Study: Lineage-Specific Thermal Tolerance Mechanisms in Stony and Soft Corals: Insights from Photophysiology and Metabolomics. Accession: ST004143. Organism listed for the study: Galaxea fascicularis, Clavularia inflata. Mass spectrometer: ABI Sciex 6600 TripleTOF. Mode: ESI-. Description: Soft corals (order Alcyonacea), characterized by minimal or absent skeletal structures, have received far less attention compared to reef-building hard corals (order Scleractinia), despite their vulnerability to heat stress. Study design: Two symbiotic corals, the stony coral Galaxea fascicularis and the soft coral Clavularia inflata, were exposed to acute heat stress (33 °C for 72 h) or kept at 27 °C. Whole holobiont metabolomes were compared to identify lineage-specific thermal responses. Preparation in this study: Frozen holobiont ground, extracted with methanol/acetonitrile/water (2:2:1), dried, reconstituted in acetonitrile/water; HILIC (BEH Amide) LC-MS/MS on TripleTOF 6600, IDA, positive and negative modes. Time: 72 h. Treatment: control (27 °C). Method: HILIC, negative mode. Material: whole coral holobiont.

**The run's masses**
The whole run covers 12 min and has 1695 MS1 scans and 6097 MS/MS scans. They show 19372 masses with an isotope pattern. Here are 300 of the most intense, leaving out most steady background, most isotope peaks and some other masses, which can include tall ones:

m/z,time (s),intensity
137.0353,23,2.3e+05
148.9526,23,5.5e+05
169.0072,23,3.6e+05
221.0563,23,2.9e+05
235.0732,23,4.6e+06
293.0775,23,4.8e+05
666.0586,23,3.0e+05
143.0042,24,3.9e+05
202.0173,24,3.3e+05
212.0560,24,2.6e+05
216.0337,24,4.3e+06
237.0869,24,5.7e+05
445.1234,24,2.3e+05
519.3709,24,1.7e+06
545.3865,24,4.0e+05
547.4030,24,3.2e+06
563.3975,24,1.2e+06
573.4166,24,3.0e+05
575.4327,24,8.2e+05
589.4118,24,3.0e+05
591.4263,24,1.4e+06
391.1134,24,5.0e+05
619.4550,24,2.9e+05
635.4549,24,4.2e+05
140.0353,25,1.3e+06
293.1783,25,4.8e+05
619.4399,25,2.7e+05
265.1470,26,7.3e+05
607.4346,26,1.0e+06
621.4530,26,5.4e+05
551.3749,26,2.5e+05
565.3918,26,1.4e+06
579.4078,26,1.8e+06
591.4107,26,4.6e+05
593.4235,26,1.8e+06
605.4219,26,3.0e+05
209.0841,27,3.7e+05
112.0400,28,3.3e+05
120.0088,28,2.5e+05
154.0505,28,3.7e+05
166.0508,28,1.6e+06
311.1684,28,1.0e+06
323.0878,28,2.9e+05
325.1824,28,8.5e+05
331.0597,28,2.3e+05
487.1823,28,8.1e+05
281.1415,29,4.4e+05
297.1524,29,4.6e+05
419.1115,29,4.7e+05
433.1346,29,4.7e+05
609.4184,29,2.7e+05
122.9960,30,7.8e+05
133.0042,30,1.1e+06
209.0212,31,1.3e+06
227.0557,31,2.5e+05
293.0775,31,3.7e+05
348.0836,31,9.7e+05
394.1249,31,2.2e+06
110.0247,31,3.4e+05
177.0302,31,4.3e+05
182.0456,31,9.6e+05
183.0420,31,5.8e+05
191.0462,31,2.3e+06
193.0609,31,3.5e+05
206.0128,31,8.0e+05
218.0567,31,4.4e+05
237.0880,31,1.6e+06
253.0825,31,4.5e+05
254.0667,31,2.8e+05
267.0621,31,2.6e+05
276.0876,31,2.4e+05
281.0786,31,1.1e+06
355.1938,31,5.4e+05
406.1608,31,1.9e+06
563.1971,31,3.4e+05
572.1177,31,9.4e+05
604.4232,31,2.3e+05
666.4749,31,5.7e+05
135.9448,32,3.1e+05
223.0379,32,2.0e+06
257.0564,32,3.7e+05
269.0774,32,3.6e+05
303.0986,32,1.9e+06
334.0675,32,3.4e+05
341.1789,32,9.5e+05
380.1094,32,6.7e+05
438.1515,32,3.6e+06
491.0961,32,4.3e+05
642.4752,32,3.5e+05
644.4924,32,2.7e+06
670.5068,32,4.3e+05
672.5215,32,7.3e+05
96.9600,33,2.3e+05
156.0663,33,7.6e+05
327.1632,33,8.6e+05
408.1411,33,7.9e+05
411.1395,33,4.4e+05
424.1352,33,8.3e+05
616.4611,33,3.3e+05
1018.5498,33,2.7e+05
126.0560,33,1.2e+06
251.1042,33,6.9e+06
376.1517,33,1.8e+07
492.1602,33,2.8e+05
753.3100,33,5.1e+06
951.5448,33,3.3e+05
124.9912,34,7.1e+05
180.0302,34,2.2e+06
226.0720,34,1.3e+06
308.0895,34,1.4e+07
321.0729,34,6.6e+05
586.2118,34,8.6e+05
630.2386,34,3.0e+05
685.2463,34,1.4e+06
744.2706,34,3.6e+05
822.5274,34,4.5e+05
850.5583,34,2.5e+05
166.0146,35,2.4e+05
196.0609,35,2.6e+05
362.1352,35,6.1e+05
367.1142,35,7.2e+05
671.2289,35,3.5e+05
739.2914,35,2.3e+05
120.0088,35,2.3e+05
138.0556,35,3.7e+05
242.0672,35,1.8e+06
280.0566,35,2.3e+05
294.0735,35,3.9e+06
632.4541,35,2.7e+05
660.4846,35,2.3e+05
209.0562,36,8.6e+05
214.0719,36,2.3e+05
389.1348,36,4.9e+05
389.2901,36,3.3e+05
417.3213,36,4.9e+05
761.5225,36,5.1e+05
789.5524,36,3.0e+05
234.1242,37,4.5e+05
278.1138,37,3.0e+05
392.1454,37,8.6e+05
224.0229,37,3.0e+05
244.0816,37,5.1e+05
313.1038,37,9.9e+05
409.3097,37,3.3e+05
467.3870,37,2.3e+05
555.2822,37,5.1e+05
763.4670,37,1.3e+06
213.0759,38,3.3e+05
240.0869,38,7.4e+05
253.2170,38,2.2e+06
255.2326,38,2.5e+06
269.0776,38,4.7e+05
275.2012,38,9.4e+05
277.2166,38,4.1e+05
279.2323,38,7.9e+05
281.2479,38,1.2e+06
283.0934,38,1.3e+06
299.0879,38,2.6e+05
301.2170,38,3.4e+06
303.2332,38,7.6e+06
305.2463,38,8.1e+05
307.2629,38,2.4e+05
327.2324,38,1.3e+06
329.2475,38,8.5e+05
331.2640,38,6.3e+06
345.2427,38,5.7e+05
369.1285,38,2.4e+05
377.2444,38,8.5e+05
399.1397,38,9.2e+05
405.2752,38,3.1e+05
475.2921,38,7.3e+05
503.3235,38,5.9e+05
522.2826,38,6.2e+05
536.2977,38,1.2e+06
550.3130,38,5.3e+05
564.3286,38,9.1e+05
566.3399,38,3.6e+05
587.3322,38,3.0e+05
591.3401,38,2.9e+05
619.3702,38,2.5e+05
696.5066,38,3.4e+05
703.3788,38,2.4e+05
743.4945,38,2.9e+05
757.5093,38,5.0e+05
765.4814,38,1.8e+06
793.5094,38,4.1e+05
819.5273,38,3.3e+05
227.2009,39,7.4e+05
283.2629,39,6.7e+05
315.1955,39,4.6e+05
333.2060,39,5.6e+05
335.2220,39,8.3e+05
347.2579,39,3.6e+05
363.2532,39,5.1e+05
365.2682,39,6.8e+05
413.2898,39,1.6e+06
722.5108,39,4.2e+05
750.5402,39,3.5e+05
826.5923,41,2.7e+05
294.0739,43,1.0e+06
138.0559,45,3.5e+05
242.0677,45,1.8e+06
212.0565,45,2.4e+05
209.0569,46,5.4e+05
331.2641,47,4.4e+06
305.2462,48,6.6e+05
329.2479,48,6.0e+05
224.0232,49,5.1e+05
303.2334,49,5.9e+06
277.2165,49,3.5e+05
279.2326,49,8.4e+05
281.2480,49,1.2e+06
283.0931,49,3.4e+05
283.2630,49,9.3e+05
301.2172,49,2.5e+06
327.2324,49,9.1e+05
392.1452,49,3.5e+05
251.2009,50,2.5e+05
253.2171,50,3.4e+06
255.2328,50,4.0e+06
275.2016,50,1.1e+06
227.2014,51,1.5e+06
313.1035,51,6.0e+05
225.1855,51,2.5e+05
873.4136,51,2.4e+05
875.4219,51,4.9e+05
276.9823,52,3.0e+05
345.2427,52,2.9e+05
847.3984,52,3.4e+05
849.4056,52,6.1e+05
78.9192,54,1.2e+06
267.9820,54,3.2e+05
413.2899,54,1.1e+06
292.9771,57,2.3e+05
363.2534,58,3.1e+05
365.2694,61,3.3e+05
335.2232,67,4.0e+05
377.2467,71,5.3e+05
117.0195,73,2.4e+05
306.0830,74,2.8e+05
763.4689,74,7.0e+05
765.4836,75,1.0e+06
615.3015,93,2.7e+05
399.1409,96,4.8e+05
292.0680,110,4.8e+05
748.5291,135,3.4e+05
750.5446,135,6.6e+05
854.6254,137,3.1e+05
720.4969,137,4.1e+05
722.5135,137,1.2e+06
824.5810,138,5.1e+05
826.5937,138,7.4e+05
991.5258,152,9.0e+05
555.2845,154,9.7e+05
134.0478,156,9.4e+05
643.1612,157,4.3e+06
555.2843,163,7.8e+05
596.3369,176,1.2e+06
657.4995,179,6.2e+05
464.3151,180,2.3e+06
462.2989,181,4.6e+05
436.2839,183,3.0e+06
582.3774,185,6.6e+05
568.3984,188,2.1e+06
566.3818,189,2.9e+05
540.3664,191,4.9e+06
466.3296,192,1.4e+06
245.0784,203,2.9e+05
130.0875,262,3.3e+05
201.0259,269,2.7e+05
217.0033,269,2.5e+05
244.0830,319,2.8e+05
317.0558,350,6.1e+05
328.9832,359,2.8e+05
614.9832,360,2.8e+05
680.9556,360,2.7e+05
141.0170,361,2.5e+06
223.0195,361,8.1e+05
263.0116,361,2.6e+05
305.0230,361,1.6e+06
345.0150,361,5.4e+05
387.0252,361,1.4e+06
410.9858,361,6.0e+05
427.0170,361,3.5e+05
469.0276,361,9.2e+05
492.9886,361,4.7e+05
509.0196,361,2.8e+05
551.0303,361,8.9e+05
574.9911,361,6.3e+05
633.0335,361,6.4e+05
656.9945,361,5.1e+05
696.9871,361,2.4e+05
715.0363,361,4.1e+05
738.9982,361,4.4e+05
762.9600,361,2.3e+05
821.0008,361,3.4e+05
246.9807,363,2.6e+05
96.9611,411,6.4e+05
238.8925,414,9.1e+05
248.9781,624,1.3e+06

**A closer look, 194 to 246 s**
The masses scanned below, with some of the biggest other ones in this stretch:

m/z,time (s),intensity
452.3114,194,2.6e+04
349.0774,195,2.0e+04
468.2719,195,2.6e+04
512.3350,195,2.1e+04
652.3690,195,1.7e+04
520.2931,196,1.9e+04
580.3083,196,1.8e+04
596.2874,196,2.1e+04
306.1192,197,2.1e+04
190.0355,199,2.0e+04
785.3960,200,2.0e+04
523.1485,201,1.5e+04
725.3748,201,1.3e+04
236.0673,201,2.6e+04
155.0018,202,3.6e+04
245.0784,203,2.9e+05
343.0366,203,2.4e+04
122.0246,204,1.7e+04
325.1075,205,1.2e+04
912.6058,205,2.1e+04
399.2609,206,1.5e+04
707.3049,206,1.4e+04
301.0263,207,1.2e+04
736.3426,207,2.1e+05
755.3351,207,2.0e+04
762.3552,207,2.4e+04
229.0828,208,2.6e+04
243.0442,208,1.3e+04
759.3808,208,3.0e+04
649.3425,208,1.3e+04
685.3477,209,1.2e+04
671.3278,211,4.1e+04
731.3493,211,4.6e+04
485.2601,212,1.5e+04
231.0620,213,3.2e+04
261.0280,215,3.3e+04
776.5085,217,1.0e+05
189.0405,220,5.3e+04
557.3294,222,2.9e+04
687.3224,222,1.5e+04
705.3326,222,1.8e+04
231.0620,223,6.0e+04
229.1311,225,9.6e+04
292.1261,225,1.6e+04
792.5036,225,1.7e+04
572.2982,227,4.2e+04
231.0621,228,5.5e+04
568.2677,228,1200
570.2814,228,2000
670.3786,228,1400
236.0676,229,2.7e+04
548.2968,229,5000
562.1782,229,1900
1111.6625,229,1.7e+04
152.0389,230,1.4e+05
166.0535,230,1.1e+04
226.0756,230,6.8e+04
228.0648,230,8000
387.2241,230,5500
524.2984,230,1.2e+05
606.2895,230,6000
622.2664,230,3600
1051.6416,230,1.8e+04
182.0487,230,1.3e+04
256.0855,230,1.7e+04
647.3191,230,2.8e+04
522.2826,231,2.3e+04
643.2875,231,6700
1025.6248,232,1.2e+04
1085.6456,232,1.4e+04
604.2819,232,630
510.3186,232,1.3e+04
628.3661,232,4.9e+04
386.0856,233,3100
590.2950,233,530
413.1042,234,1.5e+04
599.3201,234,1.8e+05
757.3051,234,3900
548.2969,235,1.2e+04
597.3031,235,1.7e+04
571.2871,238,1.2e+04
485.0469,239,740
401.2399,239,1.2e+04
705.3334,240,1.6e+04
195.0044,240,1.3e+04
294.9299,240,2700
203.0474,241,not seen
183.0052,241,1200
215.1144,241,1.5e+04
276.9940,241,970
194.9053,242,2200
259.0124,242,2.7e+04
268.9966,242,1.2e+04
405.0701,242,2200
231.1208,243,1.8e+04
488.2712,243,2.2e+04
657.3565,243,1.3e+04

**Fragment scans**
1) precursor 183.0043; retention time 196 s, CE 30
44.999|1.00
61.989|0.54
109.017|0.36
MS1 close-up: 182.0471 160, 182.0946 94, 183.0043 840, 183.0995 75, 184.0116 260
Ion formula C6H3N2O5-; adduct and structure open.

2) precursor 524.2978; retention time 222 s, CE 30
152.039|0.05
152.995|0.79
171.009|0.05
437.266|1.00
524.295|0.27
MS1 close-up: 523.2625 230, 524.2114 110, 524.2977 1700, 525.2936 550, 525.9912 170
Probably LPS 18:0, C24H48NO9P, as [M-H]-. Estimated probability 0.83.
Fragment ions:
- m/z 152.995 C3H6O5P-
- m/z 437.266 C21H42O7P- (C3H5NO2 lost)
- m/z 524.295 C24H47NO9P- precursor

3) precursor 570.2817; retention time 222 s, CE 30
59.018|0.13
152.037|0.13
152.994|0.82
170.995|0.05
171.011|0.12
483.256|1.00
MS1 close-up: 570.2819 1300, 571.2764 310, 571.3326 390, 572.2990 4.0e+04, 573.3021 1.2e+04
Ion formula C28H45NO9P-; adduct and structure open. A better scan would help confirm this.

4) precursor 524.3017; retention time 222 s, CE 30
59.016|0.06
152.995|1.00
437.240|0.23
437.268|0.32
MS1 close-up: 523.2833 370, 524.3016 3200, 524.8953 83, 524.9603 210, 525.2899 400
A weak lead: LPS 18:0, C24H48NO9P, [M-H]-. Estimated probability 0.59.
Fragment ions:
- m/z 152.995 C3H6O5P-
- m/z 437.268 C21H42O7P- (C3H5NO2 lost)

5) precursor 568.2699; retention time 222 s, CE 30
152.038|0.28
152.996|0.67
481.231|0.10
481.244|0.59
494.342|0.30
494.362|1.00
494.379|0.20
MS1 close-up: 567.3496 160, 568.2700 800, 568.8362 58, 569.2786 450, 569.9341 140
Ion formula C28H43NO9P-; adduct and structure open. A better scan would help confirm this. Much of the strong signal is not assigned to this ion.

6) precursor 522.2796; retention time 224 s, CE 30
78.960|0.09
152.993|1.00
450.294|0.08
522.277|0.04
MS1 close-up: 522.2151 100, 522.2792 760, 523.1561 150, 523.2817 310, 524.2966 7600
Ion formula C24H45NO9P-; adduct and structure open. A better scan would help confirm this. Much of the strong signal is not assigned to this ion.

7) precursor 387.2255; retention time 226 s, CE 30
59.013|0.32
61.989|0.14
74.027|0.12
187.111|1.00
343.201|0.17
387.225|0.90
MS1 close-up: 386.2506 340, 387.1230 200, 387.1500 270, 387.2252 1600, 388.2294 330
Best ion formula, uncertain: C17H31N4O6-. A better scan would help confirm this. Estimated probability 0.83.
Fragment ions:
- m/z 59.013 C2H3O2-
- m/z 343.201 C15H27N4O5- (C2H4O lost)
- m/z 387.225 C17H31N4O6- precursor

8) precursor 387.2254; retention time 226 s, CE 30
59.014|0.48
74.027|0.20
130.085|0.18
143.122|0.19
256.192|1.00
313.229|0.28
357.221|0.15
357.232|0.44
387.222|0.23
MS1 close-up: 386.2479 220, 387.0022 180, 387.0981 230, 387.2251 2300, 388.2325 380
Best ion formula, uncertain: C17H31N4O6-. A better scan would help confirm this. Estimated probability 0.83.
Fragment ions:
- m/z 59.014 C2H3O2-
- m/z 256.192 C14H26NO3-
- m/z 387.222 C17H31N4O6- precursor

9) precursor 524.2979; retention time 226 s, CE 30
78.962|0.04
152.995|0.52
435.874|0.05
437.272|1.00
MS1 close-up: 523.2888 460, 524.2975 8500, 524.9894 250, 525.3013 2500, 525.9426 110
Probably LPS 18:0, C24H48NO9P, as [M-H]-.

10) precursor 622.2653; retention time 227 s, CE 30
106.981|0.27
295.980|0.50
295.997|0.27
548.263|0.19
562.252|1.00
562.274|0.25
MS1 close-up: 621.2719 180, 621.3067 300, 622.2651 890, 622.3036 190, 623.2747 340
Ranked ion formulas (unconfirmed): C31H44NO10S-, score 0.14. Mass differences fit C2H2O3 to 548.263.

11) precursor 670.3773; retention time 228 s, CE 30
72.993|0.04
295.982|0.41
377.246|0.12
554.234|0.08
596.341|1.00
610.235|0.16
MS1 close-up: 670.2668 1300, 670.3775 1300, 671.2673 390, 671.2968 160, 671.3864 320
Ranked ion formulas (unconfirmed): C34H56NO12-, score 0.27. The spectrum may be mixed.

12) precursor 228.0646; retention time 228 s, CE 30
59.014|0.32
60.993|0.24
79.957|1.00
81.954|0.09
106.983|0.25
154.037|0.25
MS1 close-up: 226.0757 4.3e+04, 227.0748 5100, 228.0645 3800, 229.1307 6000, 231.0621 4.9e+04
Ranked ion formulas (unconfirmed): C5H14N3O5S-, score 0.31. Low-mass fragments fit 59.014 C2H3O2-.

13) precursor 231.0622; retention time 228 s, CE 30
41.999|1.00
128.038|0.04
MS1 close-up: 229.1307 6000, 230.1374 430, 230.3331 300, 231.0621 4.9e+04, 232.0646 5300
Best ion formula, uncertain: C8H11N2O6-. Estimated probability 0.52.
Fragment ions:
- m/z 41.999 CNO-

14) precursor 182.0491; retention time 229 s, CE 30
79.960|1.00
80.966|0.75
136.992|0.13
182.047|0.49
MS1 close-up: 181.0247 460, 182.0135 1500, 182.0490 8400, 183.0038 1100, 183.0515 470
C5H12NO4S-; most likely C5H13NO4S as [M-H]-. No structure assigned.

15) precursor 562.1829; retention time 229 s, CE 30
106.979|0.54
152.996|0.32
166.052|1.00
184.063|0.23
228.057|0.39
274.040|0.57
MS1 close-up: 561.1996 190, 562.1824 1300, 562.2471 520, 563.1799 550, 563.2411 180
Ranked ion formulas (unconfirmed): C27H33NO10P-, score 0.18.

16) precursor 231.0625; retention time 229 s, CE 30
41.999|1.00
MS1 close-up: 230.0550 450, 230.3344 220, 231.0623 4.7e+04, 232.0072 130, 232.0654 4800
Ranked ion formulas (unconfirmed): C8H11N2O6-, score 0.76. Top candidate: [M-H]- of C8H12N2O6.

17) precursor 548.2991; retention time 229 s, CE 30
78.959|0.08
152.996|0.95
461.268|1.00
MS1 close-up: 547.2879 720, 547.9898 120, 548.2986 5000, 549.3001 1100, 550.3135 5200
C26H47NO9P-; most likely C26H48NO9P as [M-H]-. No structure assigned. Estimated probability 0.84.
Fragment ions:
- m/z 78.959 O3P-
- m/z 152.996 C3H6O5P-
- m/z 461.268 C23H42O7P- (C3H5NO2 lost)

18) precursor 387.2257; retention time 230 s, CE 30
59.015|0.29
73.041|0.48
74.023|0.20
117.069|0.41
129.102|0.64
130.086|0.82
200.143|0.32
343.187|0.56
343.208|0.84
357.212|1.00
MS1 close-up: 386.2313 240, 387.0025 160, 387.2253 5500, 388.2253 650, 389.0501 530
Best ion formula, uncertain: C17H31N4O6-. A better scan would help confirm this. Estimated probability 0.83.
Fragment ions:
- m/z 59.015 C2H3O2-
- m/z 73.041 C2H5N2O-
- m/z 129.102 C6H13N2O-
- m/z 130.086 C6H12NO2-
- m/z 200.143 C14H18N-
- m/z 343.187 C16H27N2O6- (CH4N2 lost)
- m/z 357.212 C16H29N4O5- (CH2O lost)

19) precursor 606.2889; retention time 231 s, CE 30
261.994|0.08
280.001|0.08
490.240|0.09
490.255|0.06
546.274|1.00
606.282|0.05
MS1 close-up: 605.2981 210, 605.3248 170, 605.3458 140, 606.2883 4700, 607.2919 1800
Ranked ion formulas (unconfirmed): C31H44NO11-, score 0.18. Mass differences fit C2H4O2 to 546.274.

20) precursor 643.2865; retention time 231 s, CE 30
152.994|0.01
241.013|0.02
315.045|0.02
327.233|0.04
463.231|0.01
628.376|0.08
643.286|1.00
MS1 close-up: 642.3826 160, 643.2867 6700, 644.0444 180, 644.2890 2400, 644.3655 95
[M-H]- of LPI 22:6, C31H49O12P (rule-based lipid annotation).
Fragment ions:
- m/z 152.994 C3H6O5P-
- m/z 643.286 C31H48O12P- precursor

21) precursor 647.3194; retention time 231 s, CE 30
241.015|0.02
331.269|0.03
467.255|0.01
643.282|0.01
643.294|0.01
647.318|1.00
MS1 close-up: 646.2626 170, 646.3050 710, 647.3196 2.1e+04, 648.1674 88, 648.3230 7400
Best ion formula, uncertain: C31H52O12P-.

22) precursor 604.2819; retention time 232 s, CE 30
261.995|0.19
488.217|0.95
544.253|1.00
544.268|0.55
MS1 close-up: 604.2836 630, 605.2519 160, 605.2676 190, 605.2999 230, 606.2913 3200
C28H47NO11P-; most likely C28H48NO11P as [M-H]-. No structure assigned. A better scan would help confirm this. Estimated probability 0.70.
Fragment ions:
- m/z 261.995 C4H9NO10P-
- m/z 544.268 C26H43NO9P- (C2H4O2 lost)

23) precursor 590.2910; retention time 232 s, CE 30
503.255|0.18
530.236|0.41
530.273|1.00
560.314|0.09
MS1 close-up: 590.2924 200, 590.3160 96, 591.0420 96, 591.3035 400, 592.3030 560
Best ion formula, uncertain: C28H47NO10P-. What was isolated is the M+2 isotope of that ion.

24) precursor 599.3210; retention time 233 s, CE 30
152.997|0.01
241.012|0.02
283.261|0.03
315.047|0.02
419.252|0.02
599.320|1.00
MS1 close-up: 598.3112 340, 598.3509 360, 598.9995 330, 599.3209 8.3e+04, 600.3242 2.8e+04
[M-H]- of LPI 18:0, C27H53O12P (rule-based lipid annotation).
Fragment ions:
- m/z 152.997 C3H6O5P-
- m/z 283.261 C18H35O2-
- m/z 419.252 C21H40O6P-
- m/z 599.320 C27H52O12P- precursor

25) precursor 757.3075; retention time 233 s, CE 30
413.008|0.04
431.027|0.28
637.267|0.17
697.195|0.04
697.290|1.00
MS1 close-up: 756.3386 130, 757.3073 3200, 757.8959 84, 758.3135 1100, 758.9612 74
Ranked ion formulas (unconfirmed): C39H49O15-, score 0.53. Top candidate: [M-H]- of C39H50O15. Under C39H49O15-: fragments: 697.290 C37H45O13-, 637.267 C35H41O11-, 431.027 C19H11O12-. Mass differences fit C2H4O2 to 697.290.

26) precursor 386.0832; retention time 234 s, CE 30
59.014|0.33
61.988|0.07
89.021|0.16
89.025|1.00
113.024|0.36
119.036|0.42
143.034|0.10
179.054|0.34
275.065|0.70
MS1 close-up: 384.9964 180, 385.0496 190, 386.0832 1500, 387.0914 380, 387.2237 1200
Ranked ion formulas (unconfirmed): C14H16N3O10-, score 0.59. Top candidate: [M-H]- of C14H17N3O10. Under C14H16N3O10-: fragment formulas: 143.034 C6H7O4-, 119.036 C4H7O4-, 113.024 C5H5O3-, 89.025 C3H5O3-, 59.014 C2H3O2-.

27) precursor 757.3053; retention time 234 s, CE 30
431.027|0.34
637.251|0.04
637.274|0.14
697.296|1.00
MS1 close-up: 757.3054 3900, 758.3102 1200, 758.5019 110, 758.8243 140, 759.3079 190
Ranked ion formulas (unconfirmed): C32H54O18P-, score 0.68. Top candidate: [M-H]- of C32H55O18P.

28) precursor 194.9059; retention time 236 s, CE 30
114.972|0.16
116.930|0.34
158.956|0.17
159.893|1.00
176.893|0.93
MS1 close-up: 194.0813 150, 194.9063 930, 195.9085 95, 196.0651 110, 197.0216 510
Likely inorganic or metal-containing ion. Estimated probability 0.80.

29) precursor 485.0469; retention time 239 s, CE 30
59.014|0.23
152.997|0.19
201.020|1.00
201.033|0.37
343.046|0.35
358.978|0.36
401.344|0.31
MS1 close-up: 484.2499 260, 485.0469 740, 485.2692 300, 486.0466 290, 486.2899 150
Ranked ion formulas (unconfirmed): C19H18O13P-, score 0.49; C20H18ClO12-, score 0.13. Low-mass fragments fit 59.014 C2H3O2-. The spectrum may be mixed.

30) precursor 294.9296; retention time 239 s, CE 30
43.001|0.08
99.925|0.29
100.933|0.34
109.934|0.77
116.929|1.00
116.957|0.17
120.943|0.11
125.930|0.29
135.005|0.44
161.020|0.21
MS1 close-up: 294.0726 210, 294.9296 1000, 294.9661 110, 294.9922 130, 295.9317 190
Likely inorganic or metal-containing ion. Estimated probability 0.80.

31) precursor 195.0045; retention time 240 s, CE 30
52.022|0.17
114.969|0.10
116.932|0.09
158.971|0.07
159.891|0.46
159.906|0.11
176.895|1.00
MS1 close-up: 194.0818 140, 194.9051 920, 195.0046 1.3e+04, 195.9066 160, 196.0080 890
Likely inorganic or metal-containing ion. Estimated probability 0.80.

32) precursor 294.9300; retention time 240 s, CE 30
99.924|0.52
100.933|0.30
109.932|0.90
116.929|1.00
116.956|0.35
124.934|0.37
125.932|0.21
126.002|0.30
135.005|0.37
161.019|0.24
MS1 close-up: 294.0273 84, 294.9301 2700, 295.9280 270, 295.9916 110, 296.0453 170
Likely inorganic or metal-containing ion. Estimated probability 0.80.

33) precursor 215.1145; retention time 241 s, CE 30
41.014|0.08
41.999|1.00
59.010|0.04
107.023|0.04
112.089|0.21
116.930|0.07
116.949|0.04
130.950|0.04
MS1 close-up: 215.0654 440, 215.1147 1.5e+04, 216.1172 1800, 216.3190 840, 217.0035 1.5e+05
Ranked ion formulas (unconfirmed): C8H15N4O3-, score 0.82. Top candidate: [M-H]- of C8H16N4O3. Under C8H15N4O3-: assigned ions: 107.023 C5H3N2O-, 41.999 CNO-.

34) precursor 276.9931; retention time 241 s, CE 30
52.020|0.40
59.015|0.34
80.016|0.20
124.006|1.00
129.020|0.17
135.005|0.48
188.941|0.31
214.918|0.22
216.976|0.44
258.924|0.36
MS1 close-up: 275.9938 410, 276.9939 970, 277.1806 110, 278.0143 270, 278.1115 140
Ranked ion formulas (unconfirmed): C8H9N2O5S2-, score 0.13. Low-mass fragments fit 59.015 C2H3O2-, 52.020 C3H2N-.

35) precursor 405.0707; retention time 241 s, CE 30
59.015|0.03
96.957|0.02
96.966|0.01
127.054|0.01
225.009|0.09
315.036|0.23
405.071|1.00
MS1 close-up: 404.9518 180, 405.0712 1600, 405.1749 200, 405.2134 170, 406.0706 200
Mass differences fit C6H12O6 to 225.009. Low-mass fragments fit 59.015 C2H3O2-.

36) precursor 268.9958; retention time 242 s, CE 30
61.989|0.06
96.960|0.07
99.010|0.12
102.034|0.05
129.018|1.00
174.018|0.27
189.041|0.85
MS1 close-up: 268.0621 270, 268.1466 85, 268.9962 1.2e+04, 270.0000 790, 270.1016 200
C7H9O9S-; most likely C7H10O9S as [M-H]-. No structure assigned. Estimated probability 0.74.
Fragment ions:
- m/z 96.960 HO4S-
- m/z 99.010 C4H3O3-
- m/z 129.018 C5H5O4-
- m/z 189.041 C7H9O6- (SO3 lost)
Structure candidates for C7H10O9S [M-H]-, most likely first:
- COC1=C(OS(=O)(=O)O)C(=O)OC1C(O)CO (in silico) 13%
- COC1=C(OS(=O)(=O)O)C(C(O)CO)OC1=O (in silico) 8%
- other 79%

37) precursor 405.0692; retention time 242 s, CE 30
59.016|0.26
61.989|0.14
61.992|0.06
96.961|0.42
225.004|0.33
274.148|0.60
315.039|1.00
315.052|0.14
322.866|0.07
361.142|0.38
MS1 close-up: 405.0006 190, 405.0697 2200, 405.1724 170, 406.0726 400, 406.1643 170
Mass differences fit C6H12O6 to 225.004. Low-mass fragments fit 59.016 C2H3O2-.

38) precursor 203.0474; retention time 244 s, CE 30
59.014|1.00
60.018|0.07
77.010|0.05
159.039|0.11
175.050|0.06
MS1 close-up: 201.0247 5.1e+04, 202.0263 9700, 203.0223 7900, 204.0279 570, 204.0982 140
Ranked ion formulas (unconfirmed): C10H7N2O3-, score 0.37; C8H12O4P-, score 0.36. Low-mass fragments fit 59.014 C2H3O2-.

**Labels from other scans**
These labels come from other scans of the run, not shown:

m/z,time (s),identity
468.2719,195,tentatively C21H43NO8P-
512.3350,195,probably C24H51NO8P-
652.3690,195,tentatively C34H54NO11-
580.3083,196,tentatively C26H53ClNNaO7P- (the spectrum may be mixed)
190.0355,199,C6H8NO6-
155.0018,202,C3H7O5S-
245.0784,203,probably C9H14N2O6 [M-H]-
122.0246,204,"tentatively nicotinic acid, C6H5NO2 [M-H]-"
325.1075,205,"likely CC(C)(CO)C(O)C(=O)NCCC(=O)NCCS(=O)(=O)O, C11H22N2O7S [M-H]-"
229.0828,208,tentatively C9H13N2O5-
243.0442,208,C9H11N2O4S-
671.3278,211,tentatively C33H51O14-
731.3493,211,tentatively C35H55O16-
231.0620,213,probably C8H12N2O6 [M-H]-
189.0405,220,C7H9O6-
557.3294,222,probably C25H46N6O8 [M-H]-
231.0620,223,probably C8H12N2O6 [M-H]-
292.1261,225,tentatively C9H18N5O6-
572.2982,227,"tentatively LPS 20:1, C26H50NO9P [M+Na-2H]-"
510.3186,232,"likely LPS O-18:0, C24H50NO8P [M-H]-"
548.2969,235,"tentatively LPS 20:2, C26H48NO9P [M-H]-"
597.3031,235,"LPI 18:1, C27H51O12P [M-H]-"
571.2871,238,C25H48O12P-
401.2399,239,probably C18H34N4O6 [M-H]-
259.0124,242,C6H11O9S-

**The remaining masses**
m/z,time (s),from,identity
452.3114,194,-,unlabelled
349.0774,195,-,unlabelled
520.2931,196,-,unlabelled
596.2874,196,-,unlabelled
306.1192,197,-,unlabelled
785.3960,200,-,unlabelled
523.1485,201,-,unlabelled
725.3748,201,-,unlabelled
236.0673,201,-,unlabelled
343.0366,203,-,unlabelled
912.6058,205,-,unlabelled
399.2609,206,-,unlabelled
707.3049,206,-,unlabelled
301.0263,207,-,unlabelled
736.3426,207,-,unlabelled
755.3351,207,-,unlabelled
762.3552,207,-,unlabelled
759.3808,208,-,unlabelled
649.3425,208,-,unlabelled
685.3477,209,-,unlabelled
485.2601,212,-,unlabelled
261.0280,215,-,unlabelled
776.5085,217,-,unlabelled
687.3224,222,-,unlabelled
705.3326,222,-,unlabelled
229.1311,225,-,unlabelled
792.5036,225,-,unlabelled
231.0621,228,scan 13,tentatively C8H11N2O6-
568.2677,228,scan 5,probably C28H43NO9P- (the spectrum may be mixed)
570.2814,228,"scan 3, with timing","probably C28H45NO9P-, though it may just be [M+Na-2H]- of the molecule that gives 548.2968 (C26H48NO9P)"
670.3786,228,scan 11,unlabelled
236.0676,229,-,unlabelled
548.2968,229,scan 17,probably C26H48NO9P [M-H]-
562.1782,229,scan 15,unlabelled
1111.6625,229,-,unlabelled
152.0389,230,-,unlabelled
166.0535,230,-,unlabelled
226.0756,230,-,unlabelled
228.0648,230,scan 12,unlabelled
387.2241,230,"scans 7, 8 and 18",tentatively C17H31N4O6-
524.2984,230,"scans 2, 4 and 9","likely LPS 18:0, C24H48NO9P [M-H]-"
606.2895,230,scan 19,unlabelled
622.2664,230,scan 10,unlabelled
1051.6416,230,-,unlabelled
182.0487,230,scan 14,probably C5H13NO4S [M-H]-
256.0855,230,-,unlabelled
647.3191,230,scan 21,tentatively C31H52O12P-
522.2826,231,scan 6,probably C24H45NO9P- (the spectrum may be mixed)
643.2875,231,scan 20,"LPI 22:6, C31H49O12P [M-H]-"
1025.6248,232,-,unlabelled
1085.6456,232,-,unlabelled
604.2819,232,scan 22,probably C28H48NO11P [M-H]-
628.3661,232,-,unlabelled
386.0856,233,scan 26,unlabelled
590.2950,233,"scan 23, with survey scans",probably an isotope peak of 588.2971
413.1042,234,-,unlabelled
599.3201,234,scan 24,"LPI 18:0, C27H53O12P [M-H]-"
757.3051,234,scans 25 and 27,unlabelled
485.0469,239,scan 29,unlabelled
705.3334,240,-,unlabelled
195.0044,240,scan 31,probably an inorganic or metal-containing ion
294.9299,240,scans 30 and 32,probably an inorganic or metal-containing ion
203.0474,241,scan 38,unlabelled
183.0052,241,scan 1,probably C6H3N2O5-
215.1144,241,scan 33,unlabelled
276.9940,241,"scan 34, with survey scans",probably an isotope peak of 274.9935
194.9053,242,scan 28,probably an inorganic or metal-containing ion
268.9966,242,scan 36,probably C7H10O9S [M-H]-
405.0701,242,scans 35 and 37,unlabelled
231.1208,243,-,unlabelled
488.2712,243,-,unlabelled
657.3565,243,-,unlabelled